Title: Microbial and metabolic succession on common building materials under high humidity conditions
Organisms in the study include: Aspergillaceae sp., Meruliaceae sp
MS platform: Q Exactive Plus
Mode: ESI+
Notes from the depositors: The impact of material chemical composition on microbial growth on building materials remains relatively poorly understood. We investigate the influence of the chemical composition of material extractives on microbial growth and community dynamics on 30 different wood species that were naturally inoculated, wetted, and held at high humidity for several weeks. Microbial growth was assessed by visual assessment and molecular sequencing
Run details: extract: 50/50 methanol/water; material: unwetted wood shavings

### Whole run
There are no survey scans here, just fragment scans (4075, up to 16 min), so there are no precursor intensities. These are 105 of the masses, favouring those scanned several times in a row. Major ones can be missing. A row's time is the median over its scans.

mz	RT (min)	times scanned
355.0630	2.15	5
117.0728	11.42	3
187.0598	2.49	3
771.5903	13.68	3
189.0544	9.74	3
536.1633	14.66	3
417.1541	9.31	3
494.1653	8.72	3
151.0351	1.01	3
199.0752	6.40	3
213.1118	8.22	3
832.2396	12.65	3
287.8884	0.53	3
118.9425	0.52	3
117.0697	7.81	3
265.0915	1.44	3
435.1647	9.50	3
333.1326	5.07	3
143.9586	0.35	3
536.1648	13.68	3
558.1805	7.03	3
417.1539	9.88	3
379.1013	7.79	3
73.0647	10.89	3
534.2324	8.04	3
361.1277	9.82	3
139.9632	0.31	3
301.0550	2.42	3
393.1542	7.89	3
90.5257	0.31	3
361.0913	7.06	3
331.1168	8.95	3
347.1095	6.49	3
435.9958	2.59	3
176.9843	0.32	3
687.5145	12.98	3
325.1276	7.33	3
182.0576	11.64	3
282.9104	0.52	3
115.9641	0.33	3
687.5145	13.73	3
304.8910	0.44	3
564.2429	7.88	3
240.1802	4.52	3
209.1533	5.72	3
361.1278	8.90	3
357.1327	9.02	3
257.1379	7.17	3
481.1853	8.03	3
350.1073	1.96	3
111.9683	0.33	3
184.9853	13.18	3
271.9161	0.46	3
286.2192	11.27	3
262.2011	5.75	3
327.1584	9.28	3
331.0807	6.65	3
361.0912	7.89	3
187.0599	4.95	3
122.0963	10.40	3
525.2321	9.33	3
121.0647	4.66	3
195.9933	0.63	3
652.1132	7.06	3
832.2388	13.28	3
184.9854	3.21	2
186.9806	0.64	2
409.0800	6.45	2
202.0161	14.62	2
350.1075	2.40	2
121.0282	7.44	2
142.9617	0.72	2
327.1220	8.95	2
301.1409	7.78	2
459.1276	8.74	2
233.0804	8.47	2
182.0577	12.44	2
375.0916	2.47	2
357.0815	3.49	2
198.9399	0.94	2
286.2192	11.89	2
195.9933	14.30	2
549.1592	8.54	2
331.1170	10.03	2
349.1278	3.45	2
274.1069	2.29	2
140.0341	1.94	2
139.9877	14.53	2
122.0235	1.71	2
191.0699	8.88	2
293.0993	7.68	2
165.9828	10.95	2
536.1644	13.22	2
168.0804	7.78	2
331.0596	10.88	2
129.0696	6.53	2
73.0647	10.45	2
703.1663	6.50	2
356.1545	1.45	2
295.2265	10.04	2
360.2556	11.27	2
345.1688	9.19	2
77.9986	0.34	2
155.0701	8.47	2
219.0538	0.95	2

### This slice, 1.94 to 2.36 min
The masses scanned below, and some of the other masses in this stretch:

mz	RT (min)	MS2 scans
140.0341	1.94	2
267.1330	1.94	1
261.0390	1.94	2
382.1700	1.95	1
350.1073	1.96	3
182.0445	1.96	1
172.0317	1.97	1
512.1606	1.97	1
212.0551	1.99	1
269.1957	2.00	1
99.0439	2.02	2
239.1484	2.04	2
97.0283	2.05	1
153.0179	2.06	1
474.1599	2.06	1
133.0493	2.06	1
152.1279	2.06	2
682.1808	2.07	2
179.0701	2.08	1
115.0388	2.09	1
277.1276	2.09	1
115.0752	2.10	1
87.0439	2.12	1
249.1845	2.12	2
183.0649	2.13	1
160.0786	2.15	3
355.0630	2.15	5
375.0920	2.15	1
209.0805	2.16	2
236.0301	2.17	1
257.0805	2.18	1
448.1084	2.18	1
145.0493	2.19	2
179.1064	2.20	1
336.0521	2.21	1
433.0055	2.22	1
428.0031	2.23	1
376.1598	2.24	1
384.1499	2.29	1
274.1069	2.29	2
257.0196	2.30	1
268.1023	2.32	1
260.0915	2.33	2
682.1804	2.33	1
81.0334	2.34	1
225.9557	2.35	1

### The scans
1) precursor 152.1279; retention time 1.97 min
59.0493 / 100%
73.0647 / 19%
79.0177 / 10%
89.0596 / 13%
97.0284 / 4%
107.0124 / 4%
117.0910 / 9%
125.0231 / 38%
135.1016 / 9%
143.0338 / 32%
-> Ion C6H18NO3+, likely [M+NH4]+ of C6H14O3; structure open. Likely class: Organooxygen compounds.
Fragment ions: m/z 135.1016 C6H15O3+ (NH3 lost); m/z 117.0910 C6H13O2+ (H2O + NH3 lost); m/z 89.0596 C4H9O2+; m/z 73.0647 C4H9O+; m/z 59.0493 C3H7O+

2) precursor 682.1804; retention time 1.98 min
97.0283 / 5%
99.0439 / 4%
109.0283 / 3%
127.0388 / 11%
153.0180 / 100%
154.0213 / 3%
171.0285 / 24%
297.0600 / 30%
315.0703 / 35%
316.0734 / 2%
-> Ion C26H36NO20+, likely [2M+NH4]+ of C13H16O10; structure open. This ion alone may not settle the call.
Fragment ions: m/z 315.0703 C13H15O9+; m/z 297.0600 C13H13O8+; m/z 171.0285 C7H7O5+; m/z 153.0180 C7H5O4+; m/z 127.0388 C6H7O3+; m/z 97.0283 C5H5O2+

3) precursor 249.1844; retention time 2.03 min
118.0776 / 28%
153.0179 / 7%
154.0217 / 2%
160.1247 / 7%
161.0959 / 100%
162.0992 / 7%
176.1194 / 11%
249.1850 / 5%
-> Ion C16H25O2+, likely [M+H]+ of C16H24O2; structure open.
Fragment ions: m/z 249.1850 C16H25O2+ (precursor); m/z 176.1194 C12H16O+•; m/z 161.0959 C11H13O+ (C5H12O lost); m/z 118.0776 C9H10+•

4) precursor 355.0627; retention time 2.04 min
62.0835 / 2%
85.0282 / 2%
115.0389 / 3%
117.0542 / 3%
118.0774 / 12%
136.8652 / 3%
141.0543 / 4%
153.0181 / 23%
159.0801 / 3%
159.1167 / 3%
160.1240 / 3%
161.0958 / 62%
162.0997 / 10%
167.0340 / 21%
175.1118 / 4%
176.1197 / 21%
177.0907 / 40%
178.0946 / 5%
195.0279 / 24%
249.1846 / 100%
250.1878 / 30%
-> Ion C13H16NaO10+, likely [M+Na]+ of C13H16O10; structure open. This ion alone may not settle the call.
Fragment ions: m/z 195.0279 C9H7O5+; m/z 167.0340 C8H7O4+; m/z 153.0181 C7H5O4+; m/z 141.0543 C7H9O3+; m/z 118.0774 C9H10+•

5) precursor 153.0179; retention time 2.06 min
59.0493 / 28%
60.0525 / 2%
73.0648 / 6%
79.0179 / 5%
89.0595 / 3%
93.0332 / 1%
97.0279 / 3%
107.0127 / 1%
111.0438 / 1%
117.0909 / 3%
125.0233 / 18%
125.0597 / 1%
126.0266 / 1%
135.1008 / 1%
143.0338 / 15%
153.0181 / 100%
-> Ion formula C7H5O4+; adduct and structure open.

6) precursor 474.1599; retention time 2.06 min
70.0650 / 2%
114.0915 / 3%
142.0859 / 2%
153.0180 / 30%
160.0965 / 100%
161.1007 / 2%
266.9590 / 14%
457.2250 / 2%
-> Tentative formulas, best first: C20H28NO12+ 0.87. If right, neutral C20H24O12, [M+NH4]+. Under C20H28NO12+: assigned ions: 160.0965 C7H14NO3+, 153.0180 C7H5O4+.

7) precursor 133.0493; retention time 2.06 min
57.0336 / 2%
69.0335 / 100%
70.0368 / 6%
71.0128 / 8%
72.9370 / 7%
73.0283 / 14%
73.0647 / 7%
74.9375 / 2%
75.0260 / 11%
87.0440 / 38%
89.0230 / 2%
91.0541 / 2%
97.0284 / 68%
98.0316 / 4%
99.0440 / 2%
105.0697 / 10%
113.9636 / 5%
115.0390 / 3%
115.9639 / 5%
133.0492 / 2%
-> Ion formula C5H9O4+; adduct and structure open.
Candidates for C5H8O4 [M+H]+, with the chance of each: 6% 4,6-dihydroxyoxan-2-one, O=C1CC(O)CC(O)O1; 5% 2,3,4-trihydroxycyclopentan-1-one, O=C1CC(O)C(O)C1O; 89% something else
Fragment ions: m/z 133.0492 C5H9O4+ (precursor); m/z 97.0284 C5H5O2+ (2 H2O lost); m/z 87.0440 C4H7O2+ (CH2O2 lost); m/z 73.0283 C3H5O2+ (C2H4O2 lost); m/z 71.0128 C3H3O2+ (C2H6O2 lost); m/z 69.0335 C4H5O+ (CH2O2 + H2O lost)

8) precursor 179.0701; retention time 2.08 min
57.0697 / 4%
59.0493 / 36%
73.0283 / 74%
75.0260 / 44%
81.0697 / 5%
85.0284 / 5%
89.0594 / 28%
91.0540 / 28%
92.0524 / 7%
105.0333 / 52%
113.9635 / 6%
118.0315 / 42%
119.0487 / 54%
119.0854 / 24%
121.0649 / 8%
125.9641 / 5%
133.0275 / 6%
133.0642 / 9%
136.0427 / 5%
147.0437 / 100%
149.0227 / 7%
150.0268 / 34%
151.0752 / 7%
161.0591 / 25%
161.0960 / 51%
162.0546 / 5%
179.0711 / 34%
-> Ion formula C10H11O3+; adduct and structure open.
Fragment ions: m/z 179.0711 C10H11O3+ (precursor); m/z 161.0591 C10H9O2+ (H2O lost); m/z 151.0752 C9H11O2+ (CO lost); m/z 149.0227 C8H5O3+ (C2H6 lost); m/z 147.0437 C9H7O2+ (CH4O lost); m/z 133.0642 C9H9O+ (CH2O2 lost); m/z 133.0275 C8H5O2+ (C2H6O lost); m/z 121.0649 C8H9O+ (C2H2O2 lost); m/z 119.0487 C8H7O+ (C2H4O2 lost); m/z 105.0333 C7H5O+ (C3H6O2 lost); m/z 91.0540 C7H7+ (C3H4O3 lost); m/z 85.0284 C4H5O2+ (C6H6O lost); m/z 81.0697 C6H9+ (C4H2O3 lost); m/z 73.0283 C3H5O2+; m/z 59.0493 C3H7O+

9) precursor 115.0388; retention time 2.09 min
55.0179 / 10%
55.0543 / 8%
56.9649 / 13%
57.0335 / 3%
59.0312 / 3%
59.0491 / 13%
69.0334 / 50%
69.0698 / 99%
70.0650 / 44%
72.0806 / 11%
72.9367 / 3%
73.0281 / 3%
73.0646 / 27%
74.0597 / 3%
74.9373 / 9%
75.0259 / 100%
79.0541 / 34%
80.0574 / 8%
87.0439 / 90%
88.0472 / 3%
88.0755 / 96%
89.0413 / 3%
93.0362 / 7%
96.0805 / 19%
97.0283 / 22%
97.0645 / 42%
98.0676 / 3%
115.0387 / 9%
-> Losses from the precursor: H2O to 97.0283, CO to 87.0439, CH2O2 to 69.0334. Fragments with one fitting formula: 97.0283 C5H5O2+, 87.0439 C4H7O2+, 69.0334 C4H5O+, 59.0491 C3H7O+, 55.0543 C4H7+, 55.0179 C3H3O+.

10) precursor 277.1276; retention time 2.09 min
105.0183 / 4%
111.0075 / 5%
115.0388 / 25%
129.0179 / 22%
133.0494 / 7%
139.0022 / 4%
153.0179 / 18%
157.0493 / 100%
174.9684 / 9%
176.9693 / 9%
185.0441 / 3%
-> [M+H]+ of C12H20O7, probably Triethyl citrate, CCOC(=O)CC(O)(CC(=O)OCC)C(=O)OCC. Likely class: Carboxylic acids and derivatives.
Candidates for C12H20O7 [M+H]+, with the chance of each: 75% Triethyl citrate, CCOC(=O)CC(O)(CC(=O)OCC)C(=O)OCC; 25% something else
Fragment ions: m/z 157.0493 C7H9O4+; m/z 133.0494 C5H9O4+; m/z 129.0179 C5H5O4+; m/z 115.0388 C5H7O3+; m/z 111.0075 C5H3O3+

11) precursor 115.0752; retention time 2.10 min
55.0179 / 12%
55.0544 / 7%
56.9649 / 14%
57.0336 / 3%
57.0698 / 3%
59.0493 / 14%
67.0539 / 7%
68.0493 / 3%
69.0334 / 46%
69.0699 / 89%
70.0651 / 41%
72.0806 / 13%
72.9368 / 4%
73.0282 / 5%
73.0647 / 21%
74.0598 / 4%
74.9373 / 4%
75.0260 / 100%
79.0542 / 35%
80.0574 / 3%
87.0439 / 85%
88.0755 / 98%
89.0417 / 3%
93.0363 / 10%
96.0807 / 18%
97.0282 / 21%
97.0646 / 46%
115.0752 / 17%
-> Losses from the precursor: H2O to 97.0646, C2H4 to 87.0439, CH2O2 to 69.0699, C2H6O to 69.0334. Fragments with one fitting formula: 97.0646 C6H9O+, 87.0439 C4H7O2+, 73.0647 C4H9O+, 70.0651 C4H8N+, 69.0699 C5H9+, 69.0334 C4H5O+, 67.0539 C5H7+, 59.0493 C3H7O+, 55.0544 C4H7+, 55.0179 C3H3O+.

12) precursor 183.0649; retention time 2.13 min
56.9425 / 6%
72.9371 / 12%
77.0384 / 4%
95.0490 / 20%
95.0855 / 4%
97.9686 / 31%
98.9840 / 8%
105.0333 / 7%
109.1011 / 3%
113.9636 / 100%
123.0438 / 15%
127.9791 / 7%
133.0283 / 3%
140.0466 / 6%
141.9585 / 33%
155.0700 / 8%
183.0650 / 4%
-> Ion C9H11O4+, likely [M+H]+ of C9H10O4; structure open. Some main peaks are unassigned, so the spectrum may be mixed.

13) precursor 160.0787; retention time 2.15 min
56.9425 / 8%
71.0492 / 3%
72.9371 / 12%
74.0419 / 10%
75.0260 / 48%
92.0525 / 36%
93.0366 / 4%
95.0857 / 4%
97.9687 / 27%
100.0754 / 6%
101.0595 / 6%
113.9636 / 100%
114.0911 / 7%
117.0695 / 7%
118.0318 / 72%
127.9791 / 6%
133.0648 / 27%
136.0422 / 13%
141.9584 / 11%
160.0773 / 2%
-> Losses from the precursor: C3H6 to 118.0318. Fragments with one fitting formula: 114.0911 C6H12NO+, 100.0754 C5H10NO+.

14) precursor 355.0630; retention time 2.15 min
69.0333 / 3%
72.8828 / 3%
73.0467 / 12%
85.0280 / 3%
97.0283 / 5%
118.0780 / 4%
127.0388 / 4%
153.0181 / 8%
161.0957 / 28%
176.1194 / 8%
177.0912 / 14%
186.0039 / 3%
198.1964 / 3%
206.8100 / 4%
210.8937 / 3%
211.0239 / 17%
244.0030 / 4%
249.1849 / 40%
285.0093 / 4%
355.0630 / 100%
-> Ion C13H16NaO10+, likely [M+Na]+ of C13H16O10; structure open. Likely class: Benzene and substituted derivatives. This ion alone may not settle the call.
Fragment ions: m/z 355.0630 C13H16NaO10+ (precursor); m/z 211.0239 C9H7O6+; m/z 153.0181 C7H5O4+; m/z 127.0388 C6H7O3+; m/z 97.0283 C5H5O2+; m/z 85.0280 C4H5O2+; m/z 69.0333 C4H5O+

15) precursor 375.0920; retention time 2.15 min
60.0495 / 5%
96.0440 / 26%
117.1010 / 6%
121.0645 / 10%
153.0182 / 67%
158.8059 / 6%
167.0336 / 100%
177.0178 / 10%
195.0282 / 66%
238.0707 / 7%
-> Tentative composition C15H19O11+.
Fragment ions: m/z 195.0282 C9H7O5+; m/z 177.0178 C9H5O4+; m/z 167.0336 C8H7O4+; m/z 153.0182 C7H5O4+; m/z 121.0645 C8H9O+

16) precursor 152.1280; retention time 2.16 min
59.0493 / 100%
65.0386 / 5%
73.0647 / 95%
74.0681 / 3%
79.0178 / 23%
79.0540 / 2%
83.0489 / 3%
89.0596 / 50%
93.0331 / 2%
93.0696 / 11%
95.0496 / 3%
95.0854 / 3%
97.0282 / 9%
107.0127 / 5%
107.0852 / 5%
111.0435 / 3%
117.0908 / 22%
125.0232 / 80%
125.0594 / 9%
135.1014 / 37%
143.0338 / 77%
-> Ion C6H18NO3+, likely [M+NH4]+ of C6H14O3; structure open. Likely class: Organooxygen compounds.
Fragment ions: m/z 135.1014 C6H15O3+ (NH3 lost); m/z 117.0908 C6H13O2+ (H2O + NH3 lost); m/z 89.0596 C4H9O2+; m/z 73.0647 C4H9O+; m/z 65.0386 C5H5+; m/z 59.0493 C3H7O+

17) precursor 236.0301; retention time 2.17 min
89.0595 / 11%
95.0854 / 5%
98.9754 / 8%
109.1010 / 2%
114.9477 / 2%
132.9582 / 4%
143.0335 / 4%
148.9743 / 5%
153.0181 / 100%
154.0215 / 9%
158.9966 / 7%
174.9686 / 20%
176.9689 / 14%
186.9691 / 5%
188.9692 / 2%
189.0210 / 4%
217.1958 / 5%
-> Fragments with one fitting formula: 89.0595 C4H9O2+. Tentative formulas, best first: C9H6N3O5+ 0.20.

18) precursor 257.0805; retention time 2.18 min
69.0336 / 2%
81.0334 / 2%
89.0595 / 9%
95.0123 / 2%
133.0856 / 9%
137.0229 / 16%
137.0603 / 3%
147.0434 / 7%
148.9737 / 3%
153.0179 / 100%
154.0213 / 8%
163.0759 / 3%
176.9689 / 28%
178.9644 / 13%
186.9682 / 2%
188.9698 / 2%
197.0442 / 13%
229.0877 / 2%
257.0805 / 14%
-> Ion C15H13O4+, likely [M+H]+ of C15H12O4; structure open.
Candidates for C15H12O4 [M+H]+, with the chance of each: 19% Pinocembrin, O=C1CC(c2ccccc2)Oc2cc(O)cc(O)c21; 4% Lucidone, COC1=CC(=O)C(C(=O)C=Cc2ccccc2)=C1O; 77% something else
Fragment ions: m/z 257.0805 C15H13O4+ (precursor); m/z 153.0179 C7H5O4+; m/z 147.0434 C9H7O2+; m/z 137.0229 C7H5O3+

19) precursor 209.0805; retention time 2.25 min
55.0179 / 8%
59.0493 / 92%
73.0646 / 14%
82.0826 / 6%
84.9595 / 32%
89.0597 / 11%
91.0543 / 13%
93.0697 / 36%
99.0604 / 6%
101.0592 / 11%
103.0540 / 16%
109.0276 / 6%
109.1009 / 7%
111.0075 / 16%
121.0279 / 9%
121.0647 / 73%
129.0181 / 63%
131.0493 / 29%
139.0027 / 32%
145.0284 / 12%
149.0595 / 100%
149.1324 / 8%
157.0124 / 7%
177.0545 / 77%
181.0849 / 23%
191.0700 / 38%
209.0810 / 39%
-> Ion formula C11H13O4+; adduct and structure open.
Fragment ions: m/z 209.0810 C11H13O4+ (precursor); m/z 191.0700 C11H11O3+ (H2O lost); m/z 181.0849 C10H13O3+ (CO lost); m/z 177.0545 C10H9O3+ (CH4O lost); m/z 149.0595 C9H9O2+ (C2H4O2 lost); m/z 145.0284 C9H5O2+; m/z 131.0493 C9H7O+ (C2H6O3 lost); m/z 129.0181 C5H5O4+ (C6H8 lost); m/z 121.0647 C8H9O+ (C3H4O3 lost); m/z 121.0279 C7H5O2+ (C4H8O2 lost); m/z 111.0075 C5H3O3+ (C6H10O lost); m/z 109.1009 C8H13+ (C3O4 lost); m/z 109.0276 C6H5O2+; m/z 103.0540 C8H7+; m/z 101.0592 C5H9O2+; m/z 93.0697 C7H9+; m/z 91.0543 C7H7+; m/z 89.0597 C4H9O2+; m/z 73.0646 C4H9O+; m/z 59.0493 C3H7O+; m/z 55.0179 C3H3O+

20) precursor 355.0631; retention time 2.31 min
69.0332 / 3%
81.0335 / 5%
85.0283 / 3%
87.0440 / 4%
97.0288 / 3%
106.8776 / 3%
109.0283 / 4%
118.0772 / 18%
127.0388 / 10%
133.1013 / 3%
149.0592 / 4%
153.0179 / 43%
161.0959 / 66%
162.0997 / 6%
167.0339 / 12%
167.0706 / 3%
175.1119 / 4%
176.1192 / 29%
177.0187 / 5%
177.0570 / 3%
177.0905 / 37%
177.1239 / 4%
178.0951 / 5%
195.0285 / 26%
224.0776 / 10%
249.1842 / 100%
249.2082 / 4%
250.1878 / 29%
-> Ion C13H16NaO10+, likely [M+Na]+ of C13H16O10; structure open. Likely class: Benzene and substituted derivatives. This ion alone may not settle the call.
Fragment ions: m/z 195.0285 C9H7O5+; m/z 177.0187 C9H5O4+; m/z 167.0339 C8H7O4+; m/z 153.0179 C7H5O4+; m/z 127.0388 C6H7O3+; m/z 118.0772 C9H10+•; m/z 81.0335 C5H5O+

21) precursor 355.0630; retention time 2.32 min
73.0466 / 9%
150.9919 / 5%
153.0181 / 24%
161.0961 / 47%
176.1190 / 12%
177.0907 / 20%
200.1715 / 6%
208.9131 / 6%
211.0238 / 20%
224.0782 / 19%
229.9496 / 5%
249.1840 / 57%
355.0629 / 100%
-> Ion C13H16NaO10+, likely [M+Na]+ of C13H16O10; structure open. Likely class: Benzene and substituted derivatives. This ion alone may not settle the call.
Fragment ions: m/z 355.0629 C13H16NaO10+ (precursor); m/z 211.0238 C9H7O6+; m/z 153.0181 C7H5O4+

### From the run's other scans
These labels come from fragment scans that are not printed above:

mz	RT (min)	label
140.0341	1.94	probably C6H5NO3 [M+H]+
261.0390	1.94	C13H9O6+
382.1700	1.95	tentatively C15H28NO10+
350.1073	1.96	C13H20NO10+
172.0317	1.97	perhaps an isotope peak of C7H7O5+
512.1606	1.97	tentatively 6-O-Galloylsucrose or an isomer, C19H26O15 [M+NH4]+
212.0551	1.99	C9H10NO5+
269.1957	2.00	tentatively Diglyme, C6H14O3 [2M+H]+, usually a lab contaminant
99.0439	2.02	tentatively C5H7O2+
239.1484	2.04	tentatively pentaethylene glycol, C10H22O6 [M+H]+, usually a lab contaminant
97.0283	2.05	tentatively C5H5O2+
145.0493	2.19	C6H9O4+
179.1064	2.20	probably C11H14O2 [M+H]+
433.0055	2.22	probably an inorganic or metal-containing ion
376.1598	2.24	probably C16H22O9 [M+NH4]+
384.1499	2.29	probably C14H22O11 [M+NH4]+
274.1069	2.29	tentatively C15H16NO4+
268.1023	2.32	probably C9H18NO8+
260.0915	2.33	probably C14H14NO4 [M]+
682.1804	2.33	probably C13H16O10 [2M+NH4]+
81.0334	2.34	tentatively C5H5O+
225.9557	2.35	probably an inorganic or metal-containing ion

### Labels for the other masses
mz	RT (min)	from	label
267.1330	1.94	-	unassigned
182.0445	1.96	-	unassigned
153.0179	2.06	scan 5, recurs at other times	probably C7H5O4+ (perhaps background, or a peak's tail)
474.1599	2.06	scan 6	unassigned
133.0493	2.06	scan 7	C5H9O4+
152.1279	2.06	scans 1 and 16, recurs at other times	probably C6H14O3 [M+NH4]+ (perhaps background, or a peak's tail)
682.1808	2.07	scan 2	probably C13H16O10 [2M+NH4]+
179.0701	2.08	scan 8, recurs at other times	C10H11O3+ (perhaps background, or a peak's tail)
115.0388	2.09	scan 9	unassigned
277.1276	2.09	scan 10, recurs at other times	likely Triethyl citrate, C12H20O7 [M+H]+, usually a lab contaminant (perhaps background, or a peak's tail)
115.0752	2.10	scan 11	unassigned
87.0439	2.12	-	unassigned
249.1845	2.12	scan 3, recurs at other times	probably C16H24O2 [M+H]+ (perhaps background, or a peak's tail)
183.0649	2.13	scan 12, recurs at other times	probably C9H10O4 [M+H]+ (the spectrum may be mixed) (perhaps background, or a peak's tail)
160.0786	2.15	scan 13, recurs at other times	unassigned (perhaps background, or a peak's tail)
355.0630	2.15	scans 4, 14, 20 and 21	probably C13H16O10 [M+Na]+
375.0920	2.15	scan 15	tentatively C15H19O11+
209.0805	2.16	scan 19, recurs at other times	C11H13O4+ (perhaps background, or a peak's tail)
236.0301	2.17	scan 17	unassigned
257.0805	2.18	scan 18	probably C15H12O4 [M+H]+
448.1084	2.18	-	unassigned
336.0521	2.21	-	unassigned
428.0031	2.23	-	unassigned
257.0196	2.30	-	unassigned